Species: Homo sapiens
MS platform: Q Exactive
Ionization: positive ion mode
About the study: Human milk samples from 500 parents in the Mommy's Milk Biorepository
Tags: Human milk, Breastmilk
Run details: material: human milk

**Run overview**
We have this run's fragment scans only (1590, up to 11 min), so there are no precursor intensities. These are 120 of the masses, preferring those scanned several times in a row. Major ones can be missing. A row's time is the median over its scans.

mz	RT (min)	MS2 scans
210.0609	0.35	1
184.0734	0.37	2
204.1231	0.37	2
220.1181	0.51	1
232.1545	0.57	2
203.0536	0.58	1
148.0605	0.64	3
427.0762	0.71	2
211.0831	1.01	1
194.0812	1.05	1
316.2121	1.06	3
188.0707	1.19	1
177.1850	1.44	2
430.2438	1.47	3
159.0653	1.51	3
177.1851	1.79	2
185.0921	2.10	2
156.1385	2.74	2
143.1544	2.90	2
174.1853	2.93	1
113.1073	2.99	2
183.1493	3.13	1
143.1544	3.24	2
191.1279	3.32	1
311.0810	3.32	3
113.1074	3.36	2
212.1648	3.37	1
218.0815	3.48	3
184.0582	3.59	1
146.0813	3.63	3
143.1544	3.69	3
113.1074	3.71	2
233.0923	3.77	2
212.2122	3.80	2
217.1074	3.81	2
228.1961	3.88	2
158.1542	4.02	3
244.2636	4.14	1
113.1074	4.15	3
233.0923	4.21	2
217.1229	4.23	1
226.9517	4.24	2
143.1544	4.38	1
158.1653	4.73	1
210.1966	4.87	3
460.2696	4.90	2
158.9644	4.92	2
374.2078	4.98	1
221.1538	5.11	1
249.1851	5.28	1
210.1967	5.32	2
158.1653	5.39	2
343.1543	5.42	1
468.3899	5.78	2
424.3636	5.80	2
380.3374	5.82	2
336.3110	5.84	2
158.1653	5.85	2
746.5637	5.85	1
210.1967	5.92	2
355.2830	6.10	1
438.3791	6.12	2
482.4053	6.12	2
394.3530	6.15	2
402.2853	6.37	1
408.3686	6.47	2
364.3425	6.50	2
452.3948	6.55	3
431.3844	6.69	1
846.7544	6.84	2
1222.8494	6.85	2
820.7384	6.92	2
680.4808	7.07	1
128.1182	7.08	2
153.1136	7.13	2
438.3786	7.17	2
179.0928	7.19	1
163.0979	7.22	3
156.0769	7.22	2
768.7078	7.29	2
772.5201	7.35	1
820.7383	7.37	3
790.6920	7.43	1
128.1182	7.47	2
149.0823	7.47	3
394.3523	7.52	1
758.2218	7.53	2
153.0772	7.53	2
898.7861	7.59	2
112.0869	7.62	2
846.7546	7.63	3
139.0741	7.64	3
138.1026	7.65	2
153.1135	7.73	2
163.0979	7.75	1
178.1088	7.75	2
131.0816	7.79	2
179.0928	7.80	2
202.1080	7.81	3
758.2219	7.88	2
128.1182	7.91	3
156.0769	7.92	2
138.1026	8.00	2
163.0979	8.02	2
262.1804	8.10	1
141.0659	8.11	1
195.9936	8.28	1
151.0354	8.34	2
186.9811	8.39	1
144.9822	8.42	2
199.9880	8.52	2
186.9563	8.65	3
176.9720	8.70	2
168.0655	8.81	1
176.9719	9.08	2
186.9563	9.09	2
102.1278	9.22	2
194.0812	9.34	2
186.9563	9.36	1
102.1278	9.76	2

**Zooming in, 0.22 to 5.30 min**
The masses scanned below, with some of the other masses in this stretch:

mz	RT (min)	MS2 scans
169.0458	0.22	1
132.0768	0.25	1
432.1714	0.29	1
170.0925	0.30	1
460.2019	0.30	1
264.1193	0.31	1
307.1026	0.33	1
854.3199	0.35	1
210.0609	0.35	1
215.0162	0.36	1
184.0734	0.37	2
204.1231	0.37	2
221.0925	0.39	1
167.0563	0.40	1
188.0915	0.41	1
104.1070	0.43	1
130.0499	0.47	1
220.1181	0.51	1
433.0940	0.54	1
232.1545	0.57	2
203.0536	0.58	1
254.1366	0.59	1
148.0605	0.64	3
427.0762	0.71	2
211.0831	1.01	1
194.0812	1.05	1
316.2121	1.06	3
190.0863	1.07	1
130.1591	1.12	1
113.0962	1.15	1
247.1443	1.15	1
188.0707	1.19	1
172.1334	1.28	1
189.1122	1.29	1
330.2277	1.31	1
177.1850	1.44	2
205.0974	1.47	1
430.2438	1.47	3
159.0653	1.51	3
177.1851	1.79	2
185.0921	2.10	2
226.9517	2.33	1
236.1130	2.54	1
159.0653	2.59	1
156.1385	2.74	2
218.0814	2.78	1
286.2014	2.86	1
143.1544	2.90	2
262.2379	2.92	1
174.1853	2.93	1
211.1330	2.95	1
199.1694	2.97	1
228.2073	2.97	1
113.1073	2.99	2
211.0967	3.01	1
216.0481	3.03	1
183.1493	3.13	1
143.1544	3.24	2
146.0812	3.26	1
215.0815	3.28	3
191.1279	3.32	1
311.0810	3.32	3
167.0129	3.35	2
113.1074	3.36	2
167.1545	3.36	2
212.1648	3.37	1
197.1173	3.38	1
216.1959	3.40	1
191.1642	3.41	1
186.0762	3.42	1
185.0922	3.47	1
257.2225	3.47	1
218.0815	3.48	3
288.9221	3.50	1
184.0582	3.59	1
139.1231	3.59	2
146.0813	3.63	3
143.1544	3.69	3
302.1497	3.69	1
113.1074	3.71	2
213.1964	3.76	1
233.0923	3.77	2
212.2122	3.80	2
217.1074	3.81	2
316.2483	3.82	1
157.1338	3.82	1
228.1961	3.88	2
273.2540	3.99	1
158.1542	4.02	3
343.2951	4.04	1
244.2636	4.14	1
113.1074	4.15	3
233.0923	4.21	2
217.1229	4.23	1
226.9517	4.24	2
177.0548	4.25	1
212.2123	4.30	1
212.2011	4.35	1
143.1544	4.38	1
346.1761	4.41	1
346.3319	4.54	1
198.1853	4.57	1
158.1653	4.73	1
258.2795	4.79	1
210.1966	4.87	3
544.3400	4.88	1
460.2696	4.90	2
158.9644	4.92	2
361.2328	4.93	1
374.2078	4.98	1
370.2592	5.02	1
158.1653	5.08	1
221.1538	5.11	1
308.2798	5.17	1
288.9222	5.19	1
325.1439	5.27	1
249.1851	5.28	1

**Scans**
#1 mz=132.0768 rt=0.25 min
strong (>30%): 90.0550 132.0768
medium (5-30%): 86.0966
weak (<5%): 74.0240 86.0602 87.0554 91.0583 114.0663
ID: The ion is C4H10N3O2+. Confidence 1.00. Likely class: Carboxylic acids and derivatives.
Peak assignments: 132.0768 C4H10N3O2+ (precursor); 90.0550 C3H8NO2+ (CH2N2 lost)

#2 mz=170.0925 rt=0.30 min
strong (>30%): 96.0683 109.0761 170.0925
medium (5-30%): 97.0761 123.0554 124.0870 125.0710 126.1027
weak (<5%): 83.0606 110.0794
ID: Formula C7H11N3O2, ion [M+H]+. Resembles 3-methylhistidine (Cn1cncc1CC(N)C(=O)O) but not peak for peak; possibly an isomer. The isomer 1-Methyl-L-histidine (Cn1cnc(CC(N)C(=O)O)c1) fits about as well.
Peak assignments: 170.0925 C7H12N3O2+ (precursor); 126.1027 C6H12N3+ (CO2 lost); 125.0710 C6H9N2O+ (CH3NO lost); 124.0870 C6H10N3+ (CH2O2 lost); 109.0761 C6H9N2+ (CH3NO2 lost); 97.0761 C5H9N2+ (C2H3NO2 lost); 83.0606 C4H7N2+ (C3H5NO2 lost)

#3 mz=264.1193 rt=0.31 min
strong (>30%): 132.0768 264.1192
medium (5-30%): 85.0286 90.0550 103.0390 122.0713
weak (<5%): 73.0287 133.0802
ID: The ion is C9H18N3O6+. Another ion of the same compound would help confirm this. Confidence 0.97.
Peak assignments: 264.1192 C9H18N3O6+ (precursor); 132.0768 C4H10N3O2+ (C5H8O4 lost); 122.0713 C6H8N3+; 103.0390 C4H7O3+ (C5H11N3O3 lost); 90.0550 C3H8NO2+ (C6H10N2O4 lost); 85.0286 C4H5O2+ (C5H13N3O4 lost)

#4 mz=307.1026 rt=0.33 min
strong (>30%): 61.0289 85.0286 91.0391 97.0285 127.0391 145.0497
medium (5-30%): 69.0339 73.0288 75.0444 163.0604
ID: The ion is C12H19O9+. Confidence 1.00.
Peak assignments: 163.0604 C6H11O5+ (C6H8O4 lost); 145.0497 C6H9O4+ (C6H10O5 lost); 127.0391 C6H7O3+ (C6H12O6 lost); 97.0285 C5H5O2+; 91.0391 C3H7O3+; 85.0286 C4H5O2+; 75.0444 C3H7O2+; 73.0288 C3H5O2+; 69.0339 C4H5O+; 61.0289 C2H5O2+

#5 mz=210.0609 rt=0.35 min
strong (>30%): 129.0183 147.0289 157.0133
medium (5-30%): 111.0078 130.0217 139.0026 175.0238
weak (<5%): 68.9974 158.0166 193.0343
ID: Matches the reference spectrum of Citric acid. Formula C6H8O7, ion [M+NH4]+, structure O=C(O)CC(O)(CC(=O)O)C(=O)O.
Peak assignments: 193.0343 C6H9O7+ (NH3 lost); 175.0238 C6H7O6+ (H2O + NH3 lost); 157.0133 C6H5O5+ (2 H2O + NH3 lost); 147.0289 C5H7O5+ (CH5NO2 lost); 129.0183 C5H5O4+; 111.0078 C5H3O3+; 68.9974 C3HO2+

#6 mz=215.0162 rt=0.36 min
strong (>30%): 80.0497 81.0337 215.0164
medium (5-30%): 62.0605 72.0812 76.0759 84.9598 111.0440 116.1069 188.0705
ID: Elutes with scan 5, and together they fit one molecule, C6H8O7, as [M+NH4]+ there and [M+Na]+ here. So this ion is probably C6H8NaO7+.

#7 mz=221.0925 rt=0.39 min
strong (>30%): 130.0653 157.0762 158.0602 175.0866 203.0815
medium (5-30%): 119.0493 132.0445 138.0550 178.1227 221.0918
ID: Likely formula C11H12N2O3 ([M+H]+, ion C11H13N2O3+). Confidence 0.95.
Peak assignments: 221.0918 C11H13N2O3+ (precursor); 203.0815 C11H11N2O2+ (H2O lost); 175.0866 C10H11N2O+ (CH2O2 lost); 158.0602 C10H8NO+ (CH5NO2 lost); 157.0762 C10H9N2+ (CH2O2 + H2O lost); 138.0550 C7H8NO2+ (C4H5NO lost); 132.0445 C8H6NO+ (C3H7NO2 lost); 130.0653 C9H8N+ (C2H5NO3 lost); 119.0493 C8H7O+ (C3H6N2O2 lost)
Structure candidates for C11H12N2O3 [M+H]+, most likely first: Oxindolylalanine, NC(CC1C(=O)Nc2ccccc21)C(=O)O 0.28; O=CC1CC2(O)c3ccccc3NC2(O)N1 0.06; not listed 0.66

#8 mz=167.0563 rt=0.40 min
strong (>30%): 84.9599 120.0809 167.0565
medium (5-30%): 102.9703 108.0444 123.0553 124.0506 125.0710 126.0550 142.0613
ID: The ion is C6H7N4O2+. This scan alone may not settle the call.

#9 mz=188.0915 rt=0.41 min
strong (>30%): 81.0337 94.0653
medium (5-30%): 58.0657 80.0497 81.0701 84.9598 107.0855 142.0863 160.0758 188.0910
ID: Neutral losses: CH2O2 to 142.0863. Formula candidates: C8H14NO4+, score 0.84. The first would be C8H13NO4 as [M+H]+. If C8H14NO4+: fragment formulas: 142.0863 C7H12NO2+, 94.0653 C6H8N+, 81.0701 C6H9+, 81.0337 C5H5O+, 80.0497 C5H6N+, 58.0657 C3H8N+. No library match.

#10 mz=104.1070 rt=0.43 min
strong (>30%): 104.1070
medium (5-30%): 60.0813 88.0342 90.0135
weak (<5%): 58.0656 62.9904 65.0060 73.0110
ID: [M]+ of C5H14NO, probably Choline, C[N+](C)(C)CCO.

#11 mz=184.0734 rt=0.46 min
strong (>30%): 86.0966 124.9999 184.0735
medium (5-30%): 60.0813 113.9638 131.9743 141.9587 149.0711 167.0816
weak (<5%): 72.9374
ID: The ion is C5H15NO4P+. Confidence 1.00.
Peak assignments: 184.0735 C5H15NO4P+ (precursor); 124.9999 C2H6O4P+ (C3H9N lost); 86.0966 C5H12N+ (H3PO4 lost); 60.0813 C3H10N+ (C2H5O4P lost)

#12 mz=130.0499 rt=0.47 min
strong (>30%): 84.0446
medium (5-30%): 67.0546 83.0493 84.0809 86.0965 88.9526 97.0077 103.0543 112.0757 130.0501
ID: The ion is C5H8NO3+. Confidence 1.00.
Peak assignments: 130.0501 C5H8NO3+ (precursor); 84.0446 C4H6NO+ (CH2O2 lost)
Structure candidates, most likely first: Pyroglutamic acid, O=C1CCC(C(=O)O)N1 as [M+H]+ 0.08; 4-hydroxy-2,3-dihydro-1H-pyrrole-2-carboxylic acid, O=C(O)C1CC(O)=CN1 as [M+H]+ 0.06; glutamic acid, NC(CCC(=O)O)C(=O)O as [M+H-H2O]+ 0.05; 3,4-dihydro-2H-1,4-oxazine-3-carboxylic acid, O=C(O)C1COC=CN1 as [M+H]+ 0.04; not listed 0.77

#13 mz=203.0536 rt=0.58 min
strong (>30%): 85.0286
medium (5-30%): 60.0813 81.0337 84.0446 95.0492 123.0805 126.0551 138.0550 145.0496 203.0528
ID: [M+Na]+ of C7H8N4O2; best candidate, uncertain: Theobromine, Cn1cnc2c1c(=O)[nH]c(=O)n2C. Another ion of the same compound would help confirm this. Confidence 0.56.
Peak assignments: 203.0528 C7H8N4NaO2+ (precursor); 126.0551 C6H8NO2+ (CN3Na lost); 85.0286 C4H5O2+ (C3H3N4Na lost); 84.0446 C4H6NO+ (C3H2N3NaO lost); 81.0337 C5H5O+ (C2H3N4NaO lost)

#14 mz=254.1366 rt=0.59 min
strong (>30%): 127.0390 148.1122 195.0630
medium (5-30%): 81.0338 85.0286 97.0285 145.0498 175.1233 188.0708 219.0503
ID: Neutral losses: C3H9N to 195.0630. Fragments with one fitting formula: 145.0498 C6H9O4+, 85.0286 C4H5O2+. Formula: undetermined. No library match.

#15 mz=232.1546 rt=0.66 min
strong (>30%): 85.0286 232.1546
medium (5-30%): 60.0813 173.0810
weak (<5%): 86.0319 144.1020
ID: [M+H]+ of CAR 4:0, C11H21NO4; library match, given at the level the spectrum supports.
Peak assignments: 232.1546 C11H22NO4+ (precursor); 173.0810 C8H13O4+ (C3H9N lost); 144.1020 C7H14NO2+ (C4H8O2 lost); 85.0286 C4H5O2+ (C7H17NO2 lost); 60.0813 C3H10N+ (C8H12O4 lost)

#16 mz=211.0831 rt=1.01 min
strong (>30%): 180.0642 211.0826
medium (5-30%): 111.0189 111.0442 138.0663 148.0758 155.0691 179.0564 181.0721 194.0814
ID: Likely formula C8H10N4O3 ([M+H]+, ion C8H11N4O3+). Confidence 0.79.
Peak assignments: 211.0826 C8H11N4O3+ (precursor); 181.0721 C7H9N4O2+ (CH2O lost); 180.0642 C7H8N4O2+•; 179.0564 C7H7N4O2+ (CH4O lost); 138.0663 C6H8N3O+ (C2H3NO2 lost); 111.0442 C6H7O2+ (C2H4N4O lost); 111.0189 C4H3N2O2+ (C4H8N2O lost)

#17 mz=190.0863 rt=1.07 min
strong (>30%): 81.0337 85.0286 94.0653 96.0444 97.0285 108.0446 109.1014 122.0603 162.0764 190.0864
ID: Ion formula probably C11H12NO2+. Confidence 0.55.
Peak assignments: 190.0864 C11H12NO2+ (precursor); 122.0603 C7H8NO+ (C4H4O lost); 108.0446 C6H6NO+ (C5H6O lost); 97.0285 C5H5O2+ (C6H7N lost); 96.0444 C5H6NO+ (C6H6O lost); 94.0653 C6H8N+ (C5H4O2 lost); 85.0286 C4H5O2+ (C7H7N lost); 81.0337 C5H5O+ (C6H7NO lost)

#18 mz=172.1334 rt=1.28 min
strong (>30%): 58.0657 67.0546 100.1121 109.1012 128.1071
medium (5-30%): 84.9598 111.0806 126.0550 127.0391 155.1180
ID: The ion is C9H18NO2+. May be an in-source fragment. Confidence 0.99.
Peak assignments: 111.0806 C7H11O+ (C2H7NO lost); 109.1012 C8H13+ (CH5NO2 lost); 67.0546 C5H7+ (C4H11NO2 lost)

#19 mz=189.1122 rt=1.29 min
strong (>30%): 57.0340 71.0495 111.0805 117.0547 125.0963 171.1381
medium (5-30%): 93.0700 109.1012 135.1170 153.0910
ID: The ion is C9H17O4+. Confidence 0.99.
Peak assignments: 153.0910 C9H13O2+ (2 H2O lost); 125.0963 C8H13O+ (CH2O2 + H2O lost); 117.0547 C5H9O3+ (C4H8O lost); 111.0805 C7H11O+ (C2H6O3 lost); 109.1012 C8H13+ (CH4O4 lost); 93.0700 C7H9+; 71.0495 C4H7O+ (C5H10O3 lost); 57.0340 C3H5O+ (C6H12O3 lost)

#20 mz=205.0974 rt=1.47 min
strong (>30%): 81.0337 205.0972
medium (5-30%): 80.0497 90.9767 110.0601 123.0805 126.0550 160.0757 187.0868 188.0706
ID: Likely formula C11H12N2O2 ([M+H]+, ion C11H13N2O2+). Confidence 0.73.
Peak assignments: 205.0972 C11H13N2O2+ (precursor); 188.0706 C11H10NO2+ (NH3 lost); 187.0868 C11H11N2O+ (H2O lost); 160.0757 C10H10NO+ (CH3NO lost); 126.0550 C6H8NO2+ (C5H5N lost); 123.0805 C8H11O+ (C3H2N2O lost); 110.0601 C6H8NO+ (C5H5NO lost); 81.0337 C5H5O+ (C6H8N2O lost); 80.0497 C5H6N+ (C6H7NO2 lost)

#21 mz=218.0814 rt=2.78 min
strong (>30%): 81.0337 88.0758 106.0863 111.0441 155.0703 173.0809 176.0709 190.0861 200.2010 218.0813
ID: Ion formula probably C12H12NO3+. Confidence 0.83.
Peak assignments: 218.0813 C12H12NO3+ (precursor); 190.0861 C11H12NO2+ (CO lost); 176.0709 C10H10NO2+ (C2H2O lost); 111.0441 C6H7O2+ (C6H5NO lost); 81.0337 C5H5O+ (C7H7NO2 lost)

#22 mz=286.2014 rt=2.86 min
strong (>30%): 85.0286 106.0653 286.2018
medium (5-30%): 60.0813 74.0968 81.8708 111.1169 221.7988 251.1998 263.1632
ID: Ion formula probably C15H28NO4+. Confidence 0.81.
Peak assignments: 286.2018 C15H28NO4+ (precursor); 111.1169 C8H15+ (C7H13NO4 lost); 106.0653 C7H8N+; 85.0286 C4H5O2+; 74.0968 C4H12N+; 60.0813 C3H10N+

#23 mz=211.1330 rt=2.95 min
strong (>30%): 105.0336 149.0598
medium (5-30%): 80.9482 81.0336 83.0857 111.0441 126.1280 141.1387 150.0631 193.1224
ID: The ion is C12H19O3+. Confidence 0.99.
Peak assignments: 193.1224 C12H17O2+ (H2O lost); 149.0598 C9H9O2+; 111.0441 C6H7O2+ (C6H12O lost); 105.0336 C7H5O+; 83.0857 C6H11+ (C6H8O3 lost); 81.0336 C5H5O+ (C7H14O2 lost)

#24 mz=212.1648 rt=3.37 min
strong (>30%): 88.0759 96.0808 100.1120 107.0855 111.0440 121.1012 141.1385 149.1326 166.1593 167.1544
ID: The ion is C12H22NO2+. Confidence 1.00.
Peak assignments: 166.1593 C11H20N+ (CH2O2 lost); 149.1326 C11H17+ (CH5NO2 lost); 121.1012 C9H13+ (C3H9NO2 lost); 111.0440 C6H7O2+ (C6H15N lost); 107.0855 C8H11+ (C4H11NO2 lost); 100.1120 C6H14N+ (C6H8O2 lost); 96.0808 C6H10N+ (C6H12O2 lost); 88.0759 C4H10NO+ (C8H12O lost)

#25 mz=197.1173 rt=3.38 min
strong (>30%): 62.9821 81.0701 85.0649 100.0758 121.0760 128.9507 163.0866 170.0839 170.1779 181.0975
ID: The ion is C11H17O3+. This scan alone may not settle the call. Much of the strong signal is not assigned to this ion.

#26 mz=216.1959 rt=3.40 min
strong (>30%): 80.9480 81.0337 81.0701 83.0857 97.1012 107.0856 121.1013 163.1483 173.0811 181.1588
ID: Ion formula probably C12H26NO2+. Confidence 0.85.
Peak assignments: 181.1588 C12H21O+ (H2O + NH3 lost); 163.1483 C12H19+ (2 H2O + NH3 lost); 121.1013 C9H13+; 107.0856 C8H11+; 97.1012 C7H13+ (C5H13NO2 lost); 83.0857 C6H11+ (C6H15NO2 lost); 81.0701 C6H9+; 81.0337 C5H5O+

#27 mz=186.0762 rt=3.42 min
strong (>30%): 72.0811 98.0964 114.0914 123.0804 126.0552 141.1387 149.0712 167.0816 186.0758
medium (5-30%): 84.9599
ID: Ion formula probably C8H12NO4+. Confidence 0.84.
Peak assignments: 186.0758 C8H12NO4+ (precursor); 126.0552 C6H8NO2+ (C2H4O2 lost); 114.0914 C6H12NO+ (C2O3 lost); 98.0964 C6H12N+ (C2O4 lost); 72.0811 C4H10N+ (C4H2O4 lost)

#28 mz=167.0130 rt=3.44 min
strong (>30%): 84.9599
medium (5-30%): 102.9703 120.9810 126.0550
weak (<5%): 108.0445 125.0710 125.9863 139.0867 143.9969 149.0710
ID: Reads as calcium adduct ion (CaC5H7N2O2+). Confidence 0.65.

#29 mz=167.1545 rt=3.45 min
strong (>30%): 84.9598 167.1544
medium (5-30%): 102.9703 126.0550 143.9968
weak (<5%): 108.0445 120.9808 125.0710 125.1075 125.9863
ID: Ion formula probably C10H19N2+. Another ion of the same compound would help confirm this. Much of the strong signal is not assigned to this ion.

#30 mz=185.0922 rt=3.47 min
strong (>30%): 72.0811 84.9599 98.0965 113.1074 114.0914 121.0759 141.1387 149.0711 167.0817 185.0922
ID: Likely formula C8H12N2O3 ([M+H]+, ion C8H13N2O3+). Confidence 0.77.
Peak assignments: 185.0922 C8H13N2O3+ (precursor); 167.0817 C8H11N2O2+ (H2O lost); 149.0711 C8H9N2O+ (2 H2O lost); 121.0759 C7H9N2+ (CH2O2 + H2O lost); 114.0914 C6H12NO+ (C2HNO2 lost); 113.1074 C6H13N2+ (C2O3 lost); 98.0965 C6H12N+ (C2HNO3 lost); 72.0811 C4H10N+ (C4H3NO3 lost)
Structure candidates for C8H12N2O3 [M+H]+, most likely first: 4-pyrazin-2-ylbutane-1,2,3-triol, OCC(O)C(O)Cc1cnccn1 0.18; 3-[3-(hydroxymethyl)pyrazin-2-yl]propane-1,2-diol, OCc1nccnc1CC(O)CO 0.03; [5,6-bis(hydroxymethyl)-3-methylpyrazin-2-yl]methanol, Cc1nc(CO)c(CO)nc1CO 0.03; not listed 0.76

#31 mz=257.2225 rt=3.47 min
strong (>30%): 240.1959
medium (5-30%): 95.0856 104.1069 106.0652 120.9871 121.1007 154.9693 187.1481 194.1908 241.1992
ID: Ion formula probably C14H29N2O2+. Confidence 0.83.
Peak assignments: 240.1959 C14H26NO2+ (NH3 lost); 194.1908 C13H24N+ (CH5NO2 lost); 121.1007 C9H13+; 106.0652 C7H8N+; 104.1069 C5H14NO+ (C9H15NO lost); 95.0856 C7H11+ (C7H18N2O2 lost)

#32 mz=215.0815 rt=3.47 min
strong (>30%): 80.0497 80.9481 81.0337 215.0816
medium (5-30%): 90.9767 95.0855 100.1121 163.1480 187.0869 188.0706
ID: The ion is C12H11N2O2+. This scan alone may not settle the call. Confidence 0.96.
Peak assignments: 215.0816 C12H11N2O2+ (precursor); 188.0706 C11H10NO2+ (HCN lost); 187.0869 C11H11N2O+ (CO lost); 81.0337 C5H5O+ (C7H6N2O lost); 80.0497 C5H6N+ (C7H5NO2 lost)

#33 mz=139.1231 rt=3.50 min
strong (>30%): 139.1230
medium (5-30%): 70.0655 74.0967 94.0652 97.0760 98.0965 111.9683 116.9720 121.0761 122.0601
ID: Ion formula probably C8H15N2+. Confidence 0.85.
Peak assignments: 139.1230 C8H15N2+ (precursor); 98.0965 C6H12N+ (C2H3N lost); 97.0760 C5H9N2+ (C3H6 lost); 94.0652 C6H8N+ (C2H7N lost); 74.0967 C4H12N+ (C4H3N lost); 70.0655 C4H8N+ (C4H7N lost)

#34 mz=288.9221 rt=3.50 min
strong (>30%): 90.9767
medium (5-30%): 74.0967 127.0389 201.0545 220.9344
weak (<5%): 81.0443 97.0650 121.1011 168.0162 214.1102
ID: Reads as inorganic or metal-containing ion. Confidence 0.80.

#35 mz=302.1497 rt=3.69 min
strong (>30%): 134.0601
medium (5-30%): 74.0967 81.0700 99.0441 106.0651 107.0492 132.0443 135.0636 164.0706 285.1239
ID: Likely formula C16H16N2O3 ([M+NH4]+, ion C16H20N3O3+). Confidence 0.86.
Peak assignments: 285.1239 C16H17N2O3+ (NH3 lost); 164.0706 C9H10NO2+ (C7H10N2O lost); 134.0601 C8H8NO+ (C8H12N2O2 lost); 132.0443 C8H6NO+ (C8H14N2O2 lost); 107.0492 C7H7O+ (C9H13N3O2 lost); 106.0651 C7H8N+ (C9H12N2O3 lost); 99.0441 C5H7O2+; 81.0700 C6H9+; 74.0967 C4H12N+
Structure candidates for C16H16N2O3 [M+NH4]+, most likely first: COC(=O)Nc1ccc(Cc2ccc(NC=O)cc2)cc1 (in silico) 0.19; not listed 0.81

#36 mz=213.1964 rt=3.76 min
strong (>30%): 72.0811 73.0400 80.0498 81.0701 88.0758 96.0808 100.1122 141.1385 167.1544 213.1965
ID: Ion formula probably C12H25N2O+. Confidence 0.61.
Peak assignments: 213.1965 C12H25N2O+ (precursor); 167.1544 C10H19N2+ (C2H6O lost); 141.1385 C8H17N2+ (C4H8O lost); 100.1122 C6H14N+ (C6H11NO lost); 96.0808 C6H10N+ (C6H15NO lost); 88.0758 C4H10NO+ (C8H15N lost); 81.0701 C6H9+ (C6H16N2O lost); 80.0498 C5H6N+; 73.0400 C2H5N2O+ (C10H20 lost); 72.0811 C4H10N+ (C8H15NO lost)
Structure candidates for C12H24N2O [M+H]+, most likely first: C=CCCCCCCCCCNC(N)=O (in silico) 0.12; not listed 0.88

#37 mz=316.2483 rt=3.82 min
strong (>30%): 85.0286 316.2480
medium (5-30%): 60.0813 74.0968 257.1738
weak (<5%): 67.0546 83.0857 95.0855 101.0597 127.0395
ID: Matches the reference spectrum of CAR 10:0: C17H33NO4, ion [M+H]+. Branching and the place of the chain on the backbone are not determined.
Peak assignments: 316.2480 C17H34NO4+ (precursor); 95.0855 C7H11+; 85.0286 C4H5O2+; 60.0813 C3H10N+

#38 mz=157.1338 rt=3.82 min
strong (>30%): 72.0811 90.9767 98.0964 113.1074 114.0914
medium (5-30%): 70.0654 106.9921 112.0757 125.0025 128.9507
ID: The ion is C8H17N2O+. Confidence 0.99.
Peak assignments: 114.0914 C6H12NO+ (C2H5N lost); 113.1074 C6H13N2+ (C2H4O lost); 112.0757 C6H10NO+ (C2H7N lost); 98.0964 C6H12N+ (C2H5NO lost); 72.0811 C4H10N+ (C4H7NO lost); 70.0654 C4H8N+ (C4H9NO lost)

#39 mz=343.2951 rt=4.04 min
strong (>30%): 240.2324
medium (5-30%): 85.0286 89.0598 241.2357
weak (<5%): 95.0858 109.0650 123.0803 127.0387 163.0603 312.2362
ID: The ion is C19H39N2O3+. Confidence 1.00.
Peak assignments: 240.2324 C15H30NO+ (C4H9NO2 lost); 127.0387 C6H7O3+; 123.0803 C8H11O+; 85.0286 C4H5O2+

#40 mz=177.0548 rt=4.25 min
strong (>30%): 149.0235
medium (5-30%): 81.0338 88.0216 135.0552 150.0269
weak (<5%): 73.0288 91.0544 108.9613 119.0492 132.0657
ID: The ion is C10H9O3+. May be an in-source fragment. Confidence 0.97.
Peak assignments: 149.0235 C8H5O3+ (C2H4 lost); 81.0338 C5H5O+ (C5H4O2 lost)

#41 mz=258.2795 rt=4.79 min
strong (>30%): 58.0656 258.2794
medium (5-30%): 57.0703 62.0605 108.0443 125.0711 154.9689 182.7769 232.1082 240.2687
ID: The ion is C16H36NO+. Confidence 0.93.
Peak assignments: 258.2794 C16H36NO+ (precursor); 240.2687 C16H34N+ (H2O lost); 62.0605 C2H8NO+ (C14H28 lost); 58.0656 C3H8N+; 57.0703 C4H9+
Structure candidates for C16H35NO [M+H]+, most likely first: 1-(tridecylamino)propan-2-ol, CCCCCCCCCCCCCNCC(C)O 0.13; not listed 0.87

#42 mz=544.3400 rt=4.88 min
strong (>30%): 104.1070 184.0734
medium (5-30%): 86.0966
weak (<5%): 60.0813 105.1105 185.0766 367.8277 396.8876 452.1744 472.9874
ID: LPC 20:4, C28H50NO7P, [M+H]+; lysophosphatidylcholine by its class-specific fragments.
Peak assignments: 184.0734 C5H15NO4P+; 104.1070 C5H14NO+; 86.0966 C5H12N+

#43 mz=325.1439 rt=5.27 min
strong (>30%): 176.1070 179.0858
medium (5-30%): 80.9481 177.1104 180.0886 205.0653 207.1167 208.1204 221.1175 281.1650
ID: The ion is C20H21O4+. This scan alone may not settle the call.

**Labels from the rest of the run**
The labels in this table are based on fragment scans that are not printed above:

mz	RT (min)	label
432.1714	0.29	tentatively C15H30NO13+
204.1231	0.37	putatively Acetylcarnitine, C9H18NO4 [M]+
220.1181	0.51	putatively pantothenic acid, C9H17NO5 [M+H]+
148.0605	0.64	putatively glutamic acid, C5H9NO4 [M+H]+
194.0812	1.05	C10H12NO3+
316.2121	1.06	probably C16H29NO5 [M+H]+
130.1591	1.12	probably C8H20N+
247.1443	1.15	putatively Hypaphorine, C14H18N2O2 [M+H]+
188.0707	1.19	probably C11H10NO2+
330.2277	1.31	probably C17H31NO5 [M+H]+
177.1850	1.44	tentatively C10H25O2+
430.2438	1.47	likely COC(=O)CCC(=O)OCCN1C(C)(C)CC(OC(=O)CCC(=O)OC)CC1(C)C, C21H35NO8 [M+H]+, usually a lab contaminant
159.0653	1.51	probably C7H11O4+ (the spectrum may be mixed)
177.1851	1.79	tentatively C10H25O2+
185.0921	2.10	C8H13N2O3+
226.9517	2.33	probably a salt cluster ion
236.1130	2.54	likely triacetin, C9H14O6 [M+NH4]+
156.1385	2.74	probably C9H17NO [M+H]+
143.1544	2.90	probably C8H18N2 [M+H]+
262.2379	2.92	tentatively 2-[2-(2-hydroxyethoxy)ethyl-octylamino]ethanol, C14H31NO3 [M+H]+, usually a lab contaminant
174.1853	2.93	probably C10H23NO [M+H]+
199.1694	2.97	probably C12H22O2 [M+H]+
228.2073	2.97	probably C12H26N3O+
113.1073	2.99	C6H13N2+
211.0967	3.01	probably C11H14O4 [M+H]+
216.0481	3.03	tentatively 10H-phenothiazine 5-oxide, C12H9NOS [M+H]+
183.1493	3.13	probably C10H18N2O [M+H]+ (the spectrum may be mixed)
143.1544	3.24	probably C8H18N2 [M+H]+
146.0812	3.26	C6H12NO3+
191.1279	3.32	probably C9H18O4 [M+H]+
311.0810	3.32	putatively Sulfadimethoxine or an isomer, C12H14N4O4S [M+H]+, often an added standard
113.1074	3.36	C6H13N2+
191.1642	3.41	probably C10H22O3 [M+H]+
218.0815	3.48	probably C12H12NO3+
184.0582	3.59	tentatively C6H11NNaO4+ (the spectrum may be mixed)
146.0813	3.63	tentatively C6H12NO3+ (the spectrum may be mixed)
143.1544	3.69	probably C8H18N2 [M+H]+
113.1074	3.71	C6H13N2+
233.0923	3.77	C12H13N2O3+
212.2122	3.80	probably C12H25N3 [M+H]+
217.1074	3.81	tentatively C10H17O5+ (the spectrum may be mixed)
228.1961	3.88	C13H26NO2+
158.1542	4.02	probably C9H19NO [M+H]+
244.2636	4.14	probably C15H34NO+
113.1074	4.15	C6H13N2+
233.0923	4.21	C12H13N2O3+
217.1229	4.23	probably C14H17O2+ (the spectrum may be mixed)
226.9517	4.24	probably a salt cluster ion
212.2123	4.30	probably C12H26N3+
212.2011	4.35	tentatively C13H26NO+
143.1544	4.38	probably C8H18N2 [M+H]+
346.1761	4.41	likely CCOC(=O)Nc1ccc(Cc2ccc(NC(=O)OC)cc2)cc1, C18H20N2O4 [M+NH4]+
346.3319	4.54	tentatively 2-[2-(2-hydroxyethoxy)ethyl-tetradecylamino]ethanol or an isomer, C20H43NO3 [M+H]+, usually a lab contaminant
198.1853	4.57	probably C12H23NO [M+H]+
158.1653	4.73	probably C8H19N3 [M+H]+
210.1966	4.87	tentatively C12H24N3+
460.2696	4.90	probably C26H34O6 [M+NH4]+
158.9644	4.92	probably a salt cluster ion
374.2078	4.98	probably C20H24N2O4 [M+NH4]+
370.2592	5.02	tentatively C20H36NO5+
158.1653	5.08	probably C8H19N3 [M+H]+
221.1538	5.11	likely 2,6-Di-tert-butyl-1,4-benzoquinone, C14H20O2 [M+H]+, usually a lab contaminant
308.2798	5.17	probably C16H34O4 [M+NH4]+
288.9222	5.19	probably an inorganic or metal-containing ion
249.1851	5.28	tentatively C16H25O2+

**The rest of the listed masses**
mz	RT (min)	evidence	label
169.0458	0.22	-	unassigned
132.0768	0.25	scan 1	C4H10N3O2+
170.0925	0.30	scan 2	tentatively 3-methylhistidine or an isomer, C7H11N3O2 [M+H]+
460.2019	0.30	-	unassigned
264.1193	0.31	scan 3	probably C9H18N3O6+
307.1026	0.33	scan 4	C12H19O9+
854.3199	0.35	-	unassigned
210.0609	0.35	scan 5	putatively Citric acid, C6H8O7 [M+NH4]+
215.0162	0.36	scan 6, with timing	probably [M+Na]+ of the molecule that gives 210.0609 (putatively Citric acid)
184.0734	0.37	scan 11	C5H15NO4P+
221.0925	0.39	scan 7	probably C11H12N2O3 [M+H]+
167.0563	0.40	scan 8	probably C6H7N4O2+
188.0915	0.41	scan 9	unassigned
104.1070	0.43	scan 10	likely Choline, C5H14NO [M]+
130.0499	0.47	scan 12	C5H8NO3+
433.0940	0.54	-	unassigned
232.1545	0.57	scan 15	putatively CAR 4:0, C11H21NO4 [M+H]+
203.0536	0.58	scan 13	tentatively Theobromine, C7H8N4O2 [M+Na]+
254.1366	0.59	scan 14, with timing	probably [M+Na]+ of the molecule that gives 232.1545 (putatively CAR 4:0)
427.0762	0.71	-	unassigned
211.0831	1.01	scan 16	probably C8H10N4O3 [M+H]+
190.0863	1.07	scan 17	tentatively C11H12NO2+
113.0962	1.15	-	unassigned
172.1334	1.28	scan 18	C9H18NO2+
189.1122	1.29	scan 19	C9H17O4+
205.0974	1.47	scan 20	probably C11H12N2O2 [M+H]+
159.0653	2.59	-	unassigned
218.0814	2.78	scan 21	tentatively C12H12NO3+
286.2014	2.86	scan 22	tentatively C15H28NO4+
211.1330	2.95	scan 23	C12H19O3+
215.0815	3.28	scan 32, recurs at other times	probably C12H11N2O2+ (perhaps background, or a peak's tail)
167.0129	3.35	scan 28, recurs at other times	probably a calcium adduct ion (perhaps background, or a peak's tail)
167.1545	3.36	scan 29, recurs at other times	tentatively C10H19N2+ (the spectrum may be mixed) (perhaps background, or a peak's tail)
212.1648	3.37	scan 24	C12H22NO2+
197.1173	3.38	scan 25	probably C11H17O3+ (the spectrum may be mixed)
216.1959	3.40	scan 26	tentatively C12H26NO2+
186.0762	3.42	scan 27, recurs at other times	tentatively C8H12NO4+ (perhaps background, or a peak's tail)
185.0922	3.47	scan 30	probably C8H12N2O3 [M+H]+
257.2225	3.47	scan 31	tentatively C14H29N2O2+
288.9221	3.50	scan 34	probably an inorganic or metal-containing ion
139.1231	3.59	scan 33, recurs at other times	tentatively C8H15N2+ (perhaps background, or a peak's tail)
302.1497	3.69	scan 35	probably C16H16N2O3 [M+NH4]+
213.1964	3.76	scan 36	tentatively C12H25N2O+
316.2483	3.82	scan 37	putatively CAR 10:0, C17H33NO4 [M+H]+
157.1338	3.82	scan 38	C8H17N2O+
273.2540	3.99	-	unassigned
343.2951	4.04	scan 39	C19H39N2O3+
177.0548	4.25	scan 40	probably C10H9O3+
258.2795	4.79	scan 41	C16H36NO+
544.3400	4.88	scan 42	LPC 20:4, C28H50NO7P [M+H]+
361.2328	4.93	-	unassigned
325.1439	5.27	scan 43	probably C20H21O4+

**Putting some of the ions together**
- At 0.35 min, 2 masses probably come from one molecule, putatively Citric acid (C6H8O7): 210.0609 [M+NH4]+ and 215.0162 [M+Na]+.
- At 0.57 min, 2 masses probably come from one molecule, putatively CAR 4:0 (C11H21NO4): 232.1545 [M+H]+ and 254.1366 [M+Na]+.